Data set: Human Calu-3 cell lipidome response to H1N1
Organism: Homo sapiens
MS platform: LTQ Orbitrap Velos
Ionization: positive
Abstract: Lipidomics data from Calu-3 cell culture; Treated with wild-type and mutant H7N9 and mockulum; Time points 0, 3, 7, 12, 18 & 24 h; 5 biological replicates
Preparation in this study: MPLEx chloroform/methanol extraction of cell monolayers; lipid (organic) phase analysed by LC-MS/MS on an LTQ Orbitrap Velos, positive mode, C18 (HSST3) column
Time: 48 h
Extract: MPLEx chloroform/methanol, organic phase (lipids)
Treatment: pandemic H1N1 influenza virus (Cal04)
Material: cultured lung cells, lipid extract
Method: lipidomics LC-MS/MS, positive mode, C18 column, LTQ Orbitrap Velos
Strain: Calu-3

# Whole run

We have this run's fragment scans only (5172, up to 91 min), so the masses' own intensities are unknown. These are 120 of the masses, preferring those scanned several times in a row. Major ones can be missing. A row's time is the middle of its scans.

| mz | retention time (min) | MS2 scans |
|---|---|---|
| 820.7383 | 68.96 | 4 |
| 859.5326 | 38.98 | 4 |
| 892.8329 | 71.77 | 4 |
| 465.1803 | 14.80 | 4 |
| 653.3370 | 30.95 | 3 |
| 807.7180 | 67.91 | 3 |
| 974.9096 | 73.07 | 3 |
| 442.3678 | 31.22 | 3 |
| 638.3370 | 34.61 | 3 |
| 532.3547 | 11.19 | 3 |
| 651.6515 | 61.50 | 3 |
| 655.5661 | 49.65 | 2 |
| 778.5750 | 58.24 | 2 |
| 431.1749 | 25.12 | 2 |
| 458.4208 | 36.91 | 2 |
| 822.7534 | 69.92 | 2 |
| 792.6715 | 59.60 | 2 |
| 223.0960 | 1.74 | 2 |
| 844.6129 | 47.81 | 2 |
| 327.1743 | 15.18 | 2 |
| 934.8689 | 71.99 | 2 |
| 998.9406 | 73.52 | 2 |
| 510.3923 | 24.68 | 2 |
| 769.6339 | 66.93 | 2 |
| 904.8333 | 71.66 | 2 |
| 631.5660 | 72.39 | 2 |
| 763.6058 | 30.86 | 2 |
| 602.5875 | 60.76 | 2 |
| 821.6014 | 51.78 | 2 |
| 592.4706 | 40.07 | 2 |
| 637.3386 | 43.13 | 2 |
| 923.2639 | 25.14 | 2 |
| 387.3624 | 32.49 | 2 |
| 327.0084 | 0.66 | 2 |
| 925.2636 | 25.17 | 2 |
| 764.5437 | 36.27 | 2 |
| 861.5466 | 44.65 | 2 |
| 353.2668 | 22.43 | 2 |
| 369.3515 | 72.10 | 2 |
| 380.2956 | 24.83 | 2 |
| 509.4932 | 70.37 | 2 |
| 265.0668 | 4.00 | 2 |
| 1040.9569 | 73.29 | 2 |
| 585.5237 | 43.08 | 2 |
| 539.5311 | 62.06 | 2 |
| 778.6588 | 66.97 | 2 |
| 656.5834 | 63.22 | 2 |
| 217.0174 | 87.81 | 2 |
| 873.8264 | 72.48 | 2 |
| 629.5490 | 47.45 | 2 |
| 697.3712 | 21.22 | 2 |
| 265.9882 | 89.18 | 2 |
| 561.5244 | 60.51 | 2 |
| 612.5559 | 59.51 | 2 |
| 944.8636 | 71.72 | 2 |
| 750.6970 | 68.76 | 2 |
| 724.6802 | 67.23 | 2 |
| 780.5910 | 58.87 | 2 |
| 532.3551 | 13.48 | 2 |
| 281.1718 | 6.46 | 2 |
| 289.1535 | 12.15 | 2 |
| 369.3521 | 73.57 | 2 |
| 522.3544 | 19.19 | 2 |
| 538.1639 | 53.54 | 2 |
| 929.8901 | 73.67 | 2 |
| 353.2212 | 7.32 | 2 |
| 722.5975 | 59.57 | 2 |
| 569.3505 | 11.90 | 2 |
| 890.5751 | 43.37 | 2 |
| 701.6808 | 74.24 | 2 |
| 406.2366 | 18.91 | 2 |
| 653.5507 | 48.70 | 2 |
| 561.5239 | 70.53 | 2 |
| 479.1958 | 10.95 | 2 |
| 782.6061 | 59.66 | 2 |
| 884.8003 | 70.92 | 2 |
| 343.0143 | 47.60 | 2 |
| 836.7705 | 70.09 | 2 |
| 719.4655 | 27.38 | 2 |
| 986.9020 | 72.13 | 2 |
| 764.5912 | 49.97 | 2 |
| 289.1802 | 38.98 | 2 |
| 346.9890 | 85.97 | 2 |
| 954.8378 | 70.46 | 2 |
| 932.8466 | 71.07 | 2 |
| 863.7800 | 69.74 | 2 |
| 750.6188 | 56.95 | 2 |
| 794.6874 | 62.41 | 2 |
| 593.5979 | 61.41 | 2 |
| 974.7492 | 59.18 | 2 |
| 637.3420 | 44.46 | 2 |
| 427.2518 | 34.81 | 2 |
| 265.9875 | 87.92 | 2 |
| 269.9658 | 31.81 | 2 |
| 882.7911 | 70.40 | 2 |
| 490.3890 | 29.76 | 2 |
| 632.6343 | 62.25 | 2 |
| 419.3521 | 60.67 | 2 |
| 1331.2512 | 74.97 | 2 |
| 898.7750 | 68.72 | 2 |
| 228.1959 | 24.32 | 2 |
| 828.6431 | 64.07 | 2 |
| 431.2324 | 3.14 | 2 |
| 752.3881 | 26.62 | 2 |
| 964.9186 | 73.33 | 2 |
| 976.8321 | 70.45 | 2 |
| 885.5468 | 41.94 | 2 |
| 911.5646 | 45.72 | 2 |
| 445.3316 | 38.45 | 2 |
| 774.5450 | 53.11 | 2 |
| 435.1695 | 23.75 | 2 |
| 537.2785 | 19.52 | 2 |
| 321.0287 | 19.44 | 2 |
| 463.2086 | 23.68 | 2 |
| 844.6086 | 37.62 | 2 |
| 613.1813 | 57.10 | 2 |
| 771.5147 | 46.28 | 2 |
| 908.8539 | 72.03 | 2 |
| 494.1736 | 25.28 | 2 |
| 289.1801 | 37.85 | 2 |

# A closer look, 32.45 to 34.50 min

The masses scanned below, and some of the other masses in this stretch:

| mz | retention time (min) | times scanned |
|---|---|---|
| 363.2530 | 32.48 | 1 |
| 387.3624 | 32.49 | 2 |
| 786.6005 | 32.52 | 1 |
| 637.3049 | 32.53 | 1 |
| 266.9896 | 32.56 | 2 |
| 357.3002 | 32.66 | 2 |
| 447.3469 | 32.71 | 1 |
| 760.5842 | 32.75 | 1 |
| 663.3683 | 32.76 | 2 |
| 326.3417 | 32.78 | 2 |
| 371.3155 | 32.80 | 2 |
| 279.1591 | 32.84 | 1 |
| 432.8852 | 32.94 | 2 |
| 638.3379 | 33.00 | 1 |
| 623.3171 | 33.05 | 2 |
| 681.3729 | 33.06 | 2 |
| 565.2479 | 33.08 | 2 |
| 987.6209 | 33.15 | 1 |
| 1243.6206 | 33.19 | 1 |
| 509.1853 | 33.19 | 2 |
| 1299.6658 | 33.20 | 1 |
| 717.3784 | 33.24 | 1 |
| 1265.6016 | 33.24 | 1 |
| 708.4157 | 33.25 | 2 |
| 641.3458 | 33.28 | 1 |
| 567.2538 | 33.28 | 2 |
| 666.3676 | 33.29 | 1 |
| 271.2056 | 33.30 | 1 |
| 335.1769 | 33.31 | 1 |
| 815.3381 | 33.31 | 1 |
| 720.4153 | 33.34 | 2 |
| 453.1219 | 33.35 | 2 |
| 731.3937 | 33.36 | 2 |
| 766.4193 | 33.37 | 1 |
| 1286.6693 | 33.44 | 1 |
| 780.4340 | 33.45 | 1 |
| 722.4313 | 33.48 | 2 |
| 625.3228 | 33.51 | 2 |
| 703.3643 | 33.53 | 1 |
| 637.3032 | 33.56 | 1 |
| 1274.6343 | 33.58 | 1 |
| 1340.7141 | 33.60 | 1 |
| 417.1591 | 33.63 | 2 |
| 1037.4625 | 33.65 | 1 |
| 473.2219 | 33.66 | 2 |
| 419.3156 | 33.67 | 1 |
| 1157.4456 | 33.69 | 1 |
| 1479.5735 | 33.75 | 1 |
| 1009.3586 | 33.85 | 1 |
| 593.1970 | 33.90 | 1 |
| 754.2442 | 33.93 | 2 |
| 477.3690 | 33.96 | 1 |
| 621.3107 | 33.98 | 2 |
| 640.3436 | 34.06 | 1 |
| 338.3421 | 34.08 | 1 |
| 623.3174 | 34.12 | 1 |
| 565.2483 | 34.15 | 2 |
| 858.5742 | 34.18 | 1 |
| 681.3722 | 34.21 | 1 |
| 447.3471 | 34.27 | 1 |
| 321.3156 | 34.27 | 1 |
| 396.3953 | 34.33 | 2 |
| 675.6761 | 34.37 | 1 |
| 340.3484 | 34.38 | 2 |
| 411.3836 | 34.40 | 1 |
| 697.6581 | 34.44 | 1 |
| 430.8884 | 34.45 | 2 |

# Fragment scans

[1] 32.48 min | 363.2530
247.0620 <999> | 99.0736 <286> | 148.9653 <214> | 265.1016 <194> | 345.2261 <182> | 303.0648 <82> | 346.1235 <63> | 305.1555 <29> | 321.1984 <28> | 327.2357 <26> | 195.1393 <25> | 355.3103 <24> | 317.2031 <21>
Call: Ion formula probably C22H35O4+. This scan alone may not settle the call. Some main peaks are unassigned, so the spectrum may be mixed.

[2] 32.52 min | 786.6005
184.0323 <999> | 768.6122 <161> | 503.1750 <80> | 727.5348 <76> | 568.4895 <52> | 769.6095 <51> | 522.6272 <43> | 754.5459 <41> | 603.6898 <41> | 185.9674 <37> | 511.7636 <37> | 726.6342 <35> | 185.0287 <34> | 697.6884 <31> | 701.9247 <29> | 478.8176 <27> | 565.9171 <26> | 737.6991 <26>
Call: Ion formula probably C44H85NO8P+.

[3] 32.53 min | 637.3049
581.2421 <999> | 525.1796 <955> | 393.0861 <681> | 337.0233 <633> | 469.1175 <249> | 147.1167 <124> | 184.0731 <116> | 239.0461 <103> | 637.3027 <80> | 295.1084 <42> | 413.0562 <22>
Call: Ion formula probably C33H51O8P2+.
Possible structures for C33H50O8P2 [M+H]+ (probability):
CC(C)(C)c1ccc(OP2(=O)OCC3(CO2)COP(=O)(Oc2ccc(C(C)(C)C)cc2C(C)(C)C)OC3)c(C(C)(C)C)c1, p=28%
not listed, p=72%
Fragment ions:
147.1167 = C11H15+
239.0461 = C11H12O4P+
337.0233 = C11H15O8P2+
393.0861 = C15H23O8P2+
469.1175 = C21H27O8P2+
525.1796 = C25H35O8P2+
581.2421 = C29H43O8P2+ loss of C4H8
637.3027 = precursor

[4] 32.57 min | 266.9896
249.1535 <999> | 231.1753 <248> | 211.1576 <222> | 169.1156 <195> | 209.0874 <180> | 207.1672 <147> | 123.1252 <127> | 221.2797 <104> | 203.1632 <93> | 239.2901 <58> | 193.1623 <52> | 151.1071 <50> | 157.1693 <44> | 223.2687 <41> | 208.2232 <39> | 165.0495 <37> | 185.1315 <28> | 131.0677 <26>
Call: Likely inorganic or metal-containing ion. This scan alone may not settle the call.

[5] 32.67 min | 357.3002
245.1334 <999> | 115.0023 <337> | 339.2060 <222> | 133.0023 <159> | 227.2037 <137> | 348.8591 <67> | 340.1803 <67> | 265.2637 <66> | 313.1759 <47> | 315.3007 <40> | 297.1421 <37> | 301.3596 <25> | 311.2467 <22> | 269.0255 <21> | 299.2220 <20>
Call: Ion formula probably C21H41O4+. This scan alone may not settle the call. Some main peaks are unassigned, so the spectrum may be mixed.

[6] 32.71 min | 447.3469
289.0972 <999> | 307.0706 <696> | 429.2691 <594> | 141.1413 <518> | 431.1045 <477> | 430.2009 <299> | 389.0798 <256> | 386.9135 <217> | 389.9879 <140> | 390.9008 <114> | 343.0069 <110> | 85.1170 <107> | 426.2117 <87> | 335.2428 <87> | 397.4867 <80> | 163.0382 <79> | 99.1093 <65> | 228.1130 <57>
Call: Ion formula probably C28H47O4+. Some main peaks are unassigned, so the spectrum may be mixed.

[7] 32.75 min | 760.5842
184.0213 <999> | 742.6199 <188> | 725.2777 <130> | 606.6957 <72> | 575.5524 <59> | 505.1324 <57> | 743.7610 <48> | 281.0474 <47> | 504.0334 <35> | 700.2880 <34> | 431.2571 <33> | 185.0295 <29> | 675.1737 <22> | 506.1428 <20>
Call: Ion formula probably C42H83NO8P+.

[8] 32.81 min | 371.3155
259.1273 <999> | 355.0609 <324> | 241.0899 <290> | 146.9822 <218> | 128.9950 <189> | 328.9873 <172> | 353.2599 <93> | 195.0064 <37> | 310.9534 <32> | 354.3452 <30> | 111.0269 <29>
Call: The ion is C22H43O4+. This scan alone may not settle the call. Some main peaks are unassigned, so the spectrum may be mixed.

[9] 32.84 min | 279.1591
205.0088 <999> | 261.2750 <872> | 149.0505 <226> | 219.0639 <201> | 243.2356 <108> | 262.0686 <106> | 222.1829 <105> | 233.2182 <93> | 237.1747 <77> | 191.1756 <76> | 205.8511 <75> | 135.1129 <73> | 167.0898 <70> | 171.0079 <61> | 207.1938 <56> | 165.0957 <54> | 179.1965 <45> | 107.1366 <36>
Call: The ion is C16H23O4+. This scan alone may not settle the call. Some main peaks are unassigned, so the spectrum may be mixed.

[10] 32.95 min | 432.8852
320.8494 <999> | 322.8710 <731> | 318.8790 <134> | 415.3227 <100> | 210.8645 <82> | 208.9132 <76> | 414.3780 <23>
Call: Likely inorganic or metal-containing ion.

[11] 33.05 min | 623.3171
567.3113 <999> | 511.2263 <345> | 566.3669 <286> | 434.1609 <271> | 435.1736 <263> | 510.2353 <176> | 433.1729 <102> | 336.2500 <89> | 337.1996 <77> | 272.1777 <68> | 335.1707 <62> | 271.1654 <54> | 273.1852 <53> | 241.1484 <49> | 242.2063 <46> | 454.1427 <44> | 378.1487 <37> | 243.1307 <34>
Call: Ion formula probably C33H51O7P2+. The selected precursor is its M+2 isotope peak.

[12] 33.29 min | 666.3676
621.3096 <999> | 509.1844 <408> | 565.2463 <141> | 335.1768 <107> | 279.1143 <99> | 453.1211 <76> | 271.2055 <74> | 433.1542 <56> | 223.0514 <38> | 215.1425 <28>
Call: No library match. Formula candidates: C29H57NNaO14+ 0.11. Precursor loses C2H7N to 621.3096.

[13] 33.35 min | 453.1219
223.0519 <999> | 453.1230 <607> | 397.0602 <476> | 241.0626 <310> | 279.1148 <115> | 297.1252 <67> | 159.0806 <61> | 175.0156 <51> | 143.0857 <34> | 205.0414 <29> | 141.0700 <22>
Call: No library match. Formula candidates: C21H27O7P2+ 0.19. Precursor loses C4H8 to 397.0602.

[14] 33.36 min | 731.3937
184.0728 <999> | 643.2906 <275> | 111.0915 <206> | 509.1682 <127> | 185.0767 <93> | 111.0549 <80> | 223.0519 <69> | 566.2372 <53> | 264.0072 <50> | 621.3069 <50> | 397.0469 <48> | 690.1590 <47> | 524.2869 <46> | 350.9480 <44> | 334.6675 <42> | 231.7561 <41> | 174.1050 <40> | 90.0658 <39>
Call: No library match. No formula scored well. Low-mass fragments fit 111.0915 C6H11N2+, 111.0549 C5H7N2O+.

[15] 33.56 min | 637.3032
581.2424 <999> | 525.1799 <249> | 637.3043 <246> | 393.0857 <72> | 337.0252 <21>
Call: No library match. Formula candidates: C29H49O15+ 0.28. Precursor loses C4H8 to 581.2424.

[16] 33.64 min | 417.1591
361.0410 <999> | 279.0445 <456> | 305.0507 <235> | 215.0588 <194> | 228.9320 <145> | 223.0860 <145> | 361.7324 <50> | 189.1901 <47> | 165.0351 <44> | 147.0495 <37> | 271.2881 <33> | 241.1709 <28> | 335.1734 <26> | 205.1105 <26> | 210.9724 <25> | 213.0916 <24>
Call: Ion formula probably C19H31O6P2+. This scan alone may not settle the call.

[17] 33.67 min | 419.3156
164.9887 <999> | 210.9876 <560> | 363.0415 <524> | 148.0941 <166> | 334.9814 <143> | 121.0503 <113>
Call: The ion is C26H43O4+. This scan alone may not settle the call.

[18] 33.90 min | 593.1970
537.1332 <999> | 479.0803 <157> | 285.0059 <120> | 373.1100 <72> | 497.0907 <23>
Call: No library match. Formula candidates: C27H33N2O13+ 0.23. Precursor loses C4H8 to 537.1332.

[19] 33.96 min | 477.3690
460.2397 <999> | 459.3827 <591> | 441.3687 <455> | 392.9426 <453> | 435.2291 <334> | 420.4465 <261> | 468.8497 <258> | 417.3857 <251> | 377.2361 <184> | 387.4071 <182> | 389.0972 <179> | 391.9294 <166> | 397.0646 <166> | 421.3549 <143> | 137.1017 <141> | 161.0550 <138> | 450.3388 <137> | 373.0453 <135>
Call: Ion formula probably C28H49N2O4+. This scan alone may not settle the call.

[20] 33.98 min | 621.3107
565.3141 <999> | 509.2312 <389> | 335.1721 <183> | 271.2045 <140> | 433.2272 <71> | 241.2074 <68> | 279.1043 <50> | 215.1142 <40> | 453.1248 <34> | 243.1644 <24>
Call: The ion is C33H51O7P2+. This scan alone may not settle the call. Some main peaks are unassigned, so the spectrum may be mixed.

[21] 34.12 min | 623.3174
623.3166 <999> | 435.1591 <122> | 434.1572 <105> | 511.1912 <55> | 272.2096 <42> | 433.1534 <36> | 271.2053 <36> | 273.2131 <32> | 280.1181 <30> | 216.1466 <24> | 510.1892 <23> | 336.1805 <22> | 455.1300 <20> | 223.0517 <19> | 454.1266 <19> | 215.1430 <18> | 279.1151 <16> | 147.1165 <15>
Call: Ion formula probably C33H51O7P2+. The selected precursor is its M+2 isotope peak.

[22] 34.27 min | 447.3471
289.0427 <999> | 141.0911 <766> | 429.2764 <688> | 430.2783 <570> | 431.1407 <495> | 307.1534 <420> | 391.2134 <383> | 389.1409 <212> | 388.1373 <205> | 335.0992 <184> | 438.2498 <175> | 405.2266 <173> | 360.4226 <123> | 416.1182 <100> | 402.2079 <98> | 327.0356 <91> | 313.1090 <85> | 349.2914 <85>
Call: Ion formula probably C28H47O4+.

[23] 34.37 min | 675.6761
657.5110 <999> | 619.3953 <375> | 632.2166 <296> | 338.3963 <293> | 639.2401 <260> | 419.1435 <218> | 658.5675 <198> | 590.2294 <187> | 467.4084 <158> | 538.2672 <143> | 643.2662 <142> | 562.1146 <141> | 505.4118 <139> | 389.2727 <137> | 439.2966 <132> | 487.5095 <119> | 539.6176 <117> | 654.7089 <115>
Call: Ion formula probably C44H87N2O2+. This ion alone may not settle the call.

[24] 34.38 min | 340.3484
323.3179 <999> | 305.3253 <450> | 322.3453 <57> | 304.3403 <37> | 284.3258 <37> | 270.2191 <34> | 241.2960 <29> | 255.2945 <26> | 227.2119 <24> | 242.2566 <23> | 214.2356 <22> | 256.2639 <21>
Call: A weak lead: FA 22:1 amide, C22H43NO, [M+H]+. The selected precursor is its M+2 isotope peak.

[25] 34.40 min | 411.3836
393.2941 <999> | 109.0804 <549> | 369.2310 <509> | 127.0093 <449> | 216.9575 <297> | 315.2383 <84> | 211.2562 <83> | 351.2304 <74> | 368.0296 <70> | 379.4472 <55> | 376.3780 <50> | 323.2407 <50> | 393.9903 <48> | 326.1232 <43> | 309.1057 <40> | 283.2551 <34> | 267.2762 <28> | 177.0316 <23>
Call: Ion formula probably C26H51O3+. This scan alone may not settle the call. Some main peaks are unassigned, so the spectrum may be mixed.

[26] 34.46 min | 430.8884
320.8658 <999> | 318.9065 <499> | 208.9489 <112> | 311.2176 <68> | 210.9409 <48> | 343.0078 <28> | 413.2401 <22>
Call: Likely inorganic or metal-containing ion.

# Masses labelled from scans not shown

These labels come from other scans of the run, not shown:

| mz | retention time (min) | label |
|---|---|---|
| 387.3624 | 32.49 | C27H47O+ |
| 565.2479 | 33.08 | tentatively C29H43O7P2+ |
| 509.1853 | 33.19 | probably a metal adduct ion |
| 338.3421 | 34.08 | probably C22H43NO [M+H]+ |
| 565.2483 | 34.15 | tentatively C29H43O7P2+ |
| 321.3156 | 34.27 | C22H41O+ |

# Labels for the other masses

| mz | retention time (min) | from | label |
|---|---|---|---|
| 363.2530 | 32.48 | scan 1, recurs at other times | tentatively C22H35O4+ (the spectrum may be mixed) (perhaps background, or a peak's tail) |
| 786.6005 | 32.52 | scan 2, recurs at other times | tentatively C44H85NO8P+ (perhaps background, or a peak's tail) |
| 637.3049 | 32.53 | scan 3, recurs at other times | tentatively C33H51O8P2+ (perhaps background, or a peak's tail) |
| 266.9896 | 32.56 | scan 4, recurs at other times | probably an inorganic or metal-containing ion (perhaps background, or a peak's tail) |
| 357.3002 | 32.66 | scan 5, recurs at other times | tentatively C21H41O4+ (the spectrum may be mixed) (perhaps background, or a peak's tail) |
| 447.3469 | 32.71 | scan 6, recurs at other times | tentatively C28H47O4+ (the spectrum may be mixed) (perhaps background, or a peak's tail) |
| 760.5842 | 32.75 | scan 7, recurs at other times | tentatively C42H83NO8P+ (perhaps background, or a peak's tail) |
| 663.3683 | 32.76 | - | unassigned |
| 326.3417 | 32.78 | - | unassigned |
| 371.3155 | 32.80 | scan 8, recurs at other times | probably C22H43O4+ (the spectrum may be mixed) (perhaps background, or a peak's tail) |
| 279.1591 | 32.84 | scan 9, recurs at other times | probably C16H23O4+ (the spectrum may be mixed) (perhaps background, or a peak's tail) |
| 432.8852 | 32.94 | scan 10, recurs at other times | probably an inorganic or metal-containing ion (perhaps background, or a peak's tail) |
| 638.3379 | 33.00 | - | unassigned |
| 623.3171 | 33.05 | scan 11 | perhaps an isotope peak of C33H51O7P2+ |
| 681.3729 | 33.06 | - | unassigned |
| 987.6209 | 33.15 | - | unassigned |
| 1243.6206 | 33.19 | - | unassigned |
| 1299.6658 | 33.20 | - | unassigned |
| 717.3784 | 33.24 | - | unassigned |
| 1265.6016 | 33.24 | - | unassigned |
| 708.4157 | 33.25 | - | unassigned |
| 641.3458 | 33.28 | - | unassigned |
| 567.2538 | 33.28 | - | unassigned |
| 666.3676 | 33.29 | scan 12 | unassigned |
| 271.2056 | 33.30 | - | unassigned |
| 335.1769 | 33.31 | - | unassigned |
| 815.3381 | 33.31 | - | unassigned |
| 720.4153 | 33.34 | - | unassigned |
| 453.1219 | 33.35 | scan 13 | unassigned |
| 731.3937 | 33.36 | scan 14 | unassigned |
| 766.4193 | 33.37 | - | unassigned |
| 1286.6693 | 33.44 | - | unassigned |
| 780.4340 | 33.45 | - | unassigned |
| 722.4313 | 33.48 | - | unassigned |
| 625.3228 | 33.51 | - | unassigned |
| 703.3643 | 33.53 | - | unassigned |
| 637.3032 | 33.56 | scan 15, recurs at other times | unassigned (perhaps background, or a peak's tail) |
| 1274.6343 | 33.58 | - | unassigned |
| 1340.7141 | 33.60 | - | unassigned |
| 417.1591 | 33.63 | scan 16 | tentatively C19H31O6P2+ |
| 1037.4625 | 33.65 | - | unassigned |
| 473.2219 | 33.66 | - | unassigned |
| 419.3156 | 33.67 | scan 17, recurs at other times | probably C26H43O4+ (perhaps background, or a peak's tail) |
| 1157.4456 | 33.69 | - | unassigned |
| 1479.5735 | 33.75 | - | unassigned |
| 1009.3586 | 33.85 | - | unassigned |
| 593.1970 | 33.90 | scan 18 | unassigned |
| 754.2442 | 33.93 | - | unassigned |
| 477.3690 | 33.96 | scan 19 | tentatively C28H49N2O4+ |
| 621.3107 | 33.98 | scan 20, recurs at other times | probably C33H51O7P2+ (the spectrum may be mixed) (perhaps background, or a peak's tail) |
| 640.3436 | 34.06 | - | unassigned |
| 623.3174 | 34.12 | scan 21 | perhaps an isotope peak of C33H51O7P2+ |
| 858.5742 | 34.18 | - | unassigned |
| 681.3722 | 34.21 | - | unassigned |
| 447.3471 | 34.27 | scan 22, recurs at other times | tentatively C28H47O4+ (perhaps background, or a peak's tail) |
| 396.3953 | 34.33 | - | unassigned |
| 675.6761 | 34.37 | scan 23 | tentatively C44H87N2O2+ |
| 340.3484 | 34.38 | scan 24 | perhaps an isotope peak of C22H44NO+ |
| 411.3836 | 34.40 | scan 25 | tentatively C26H51O3+ (the spectrum may be mixed) |
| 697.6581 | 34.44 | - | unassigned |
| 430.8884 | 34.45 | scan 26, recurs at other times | probably an inorganic or metal-containing ion (perhaps background, or a peak's tail) |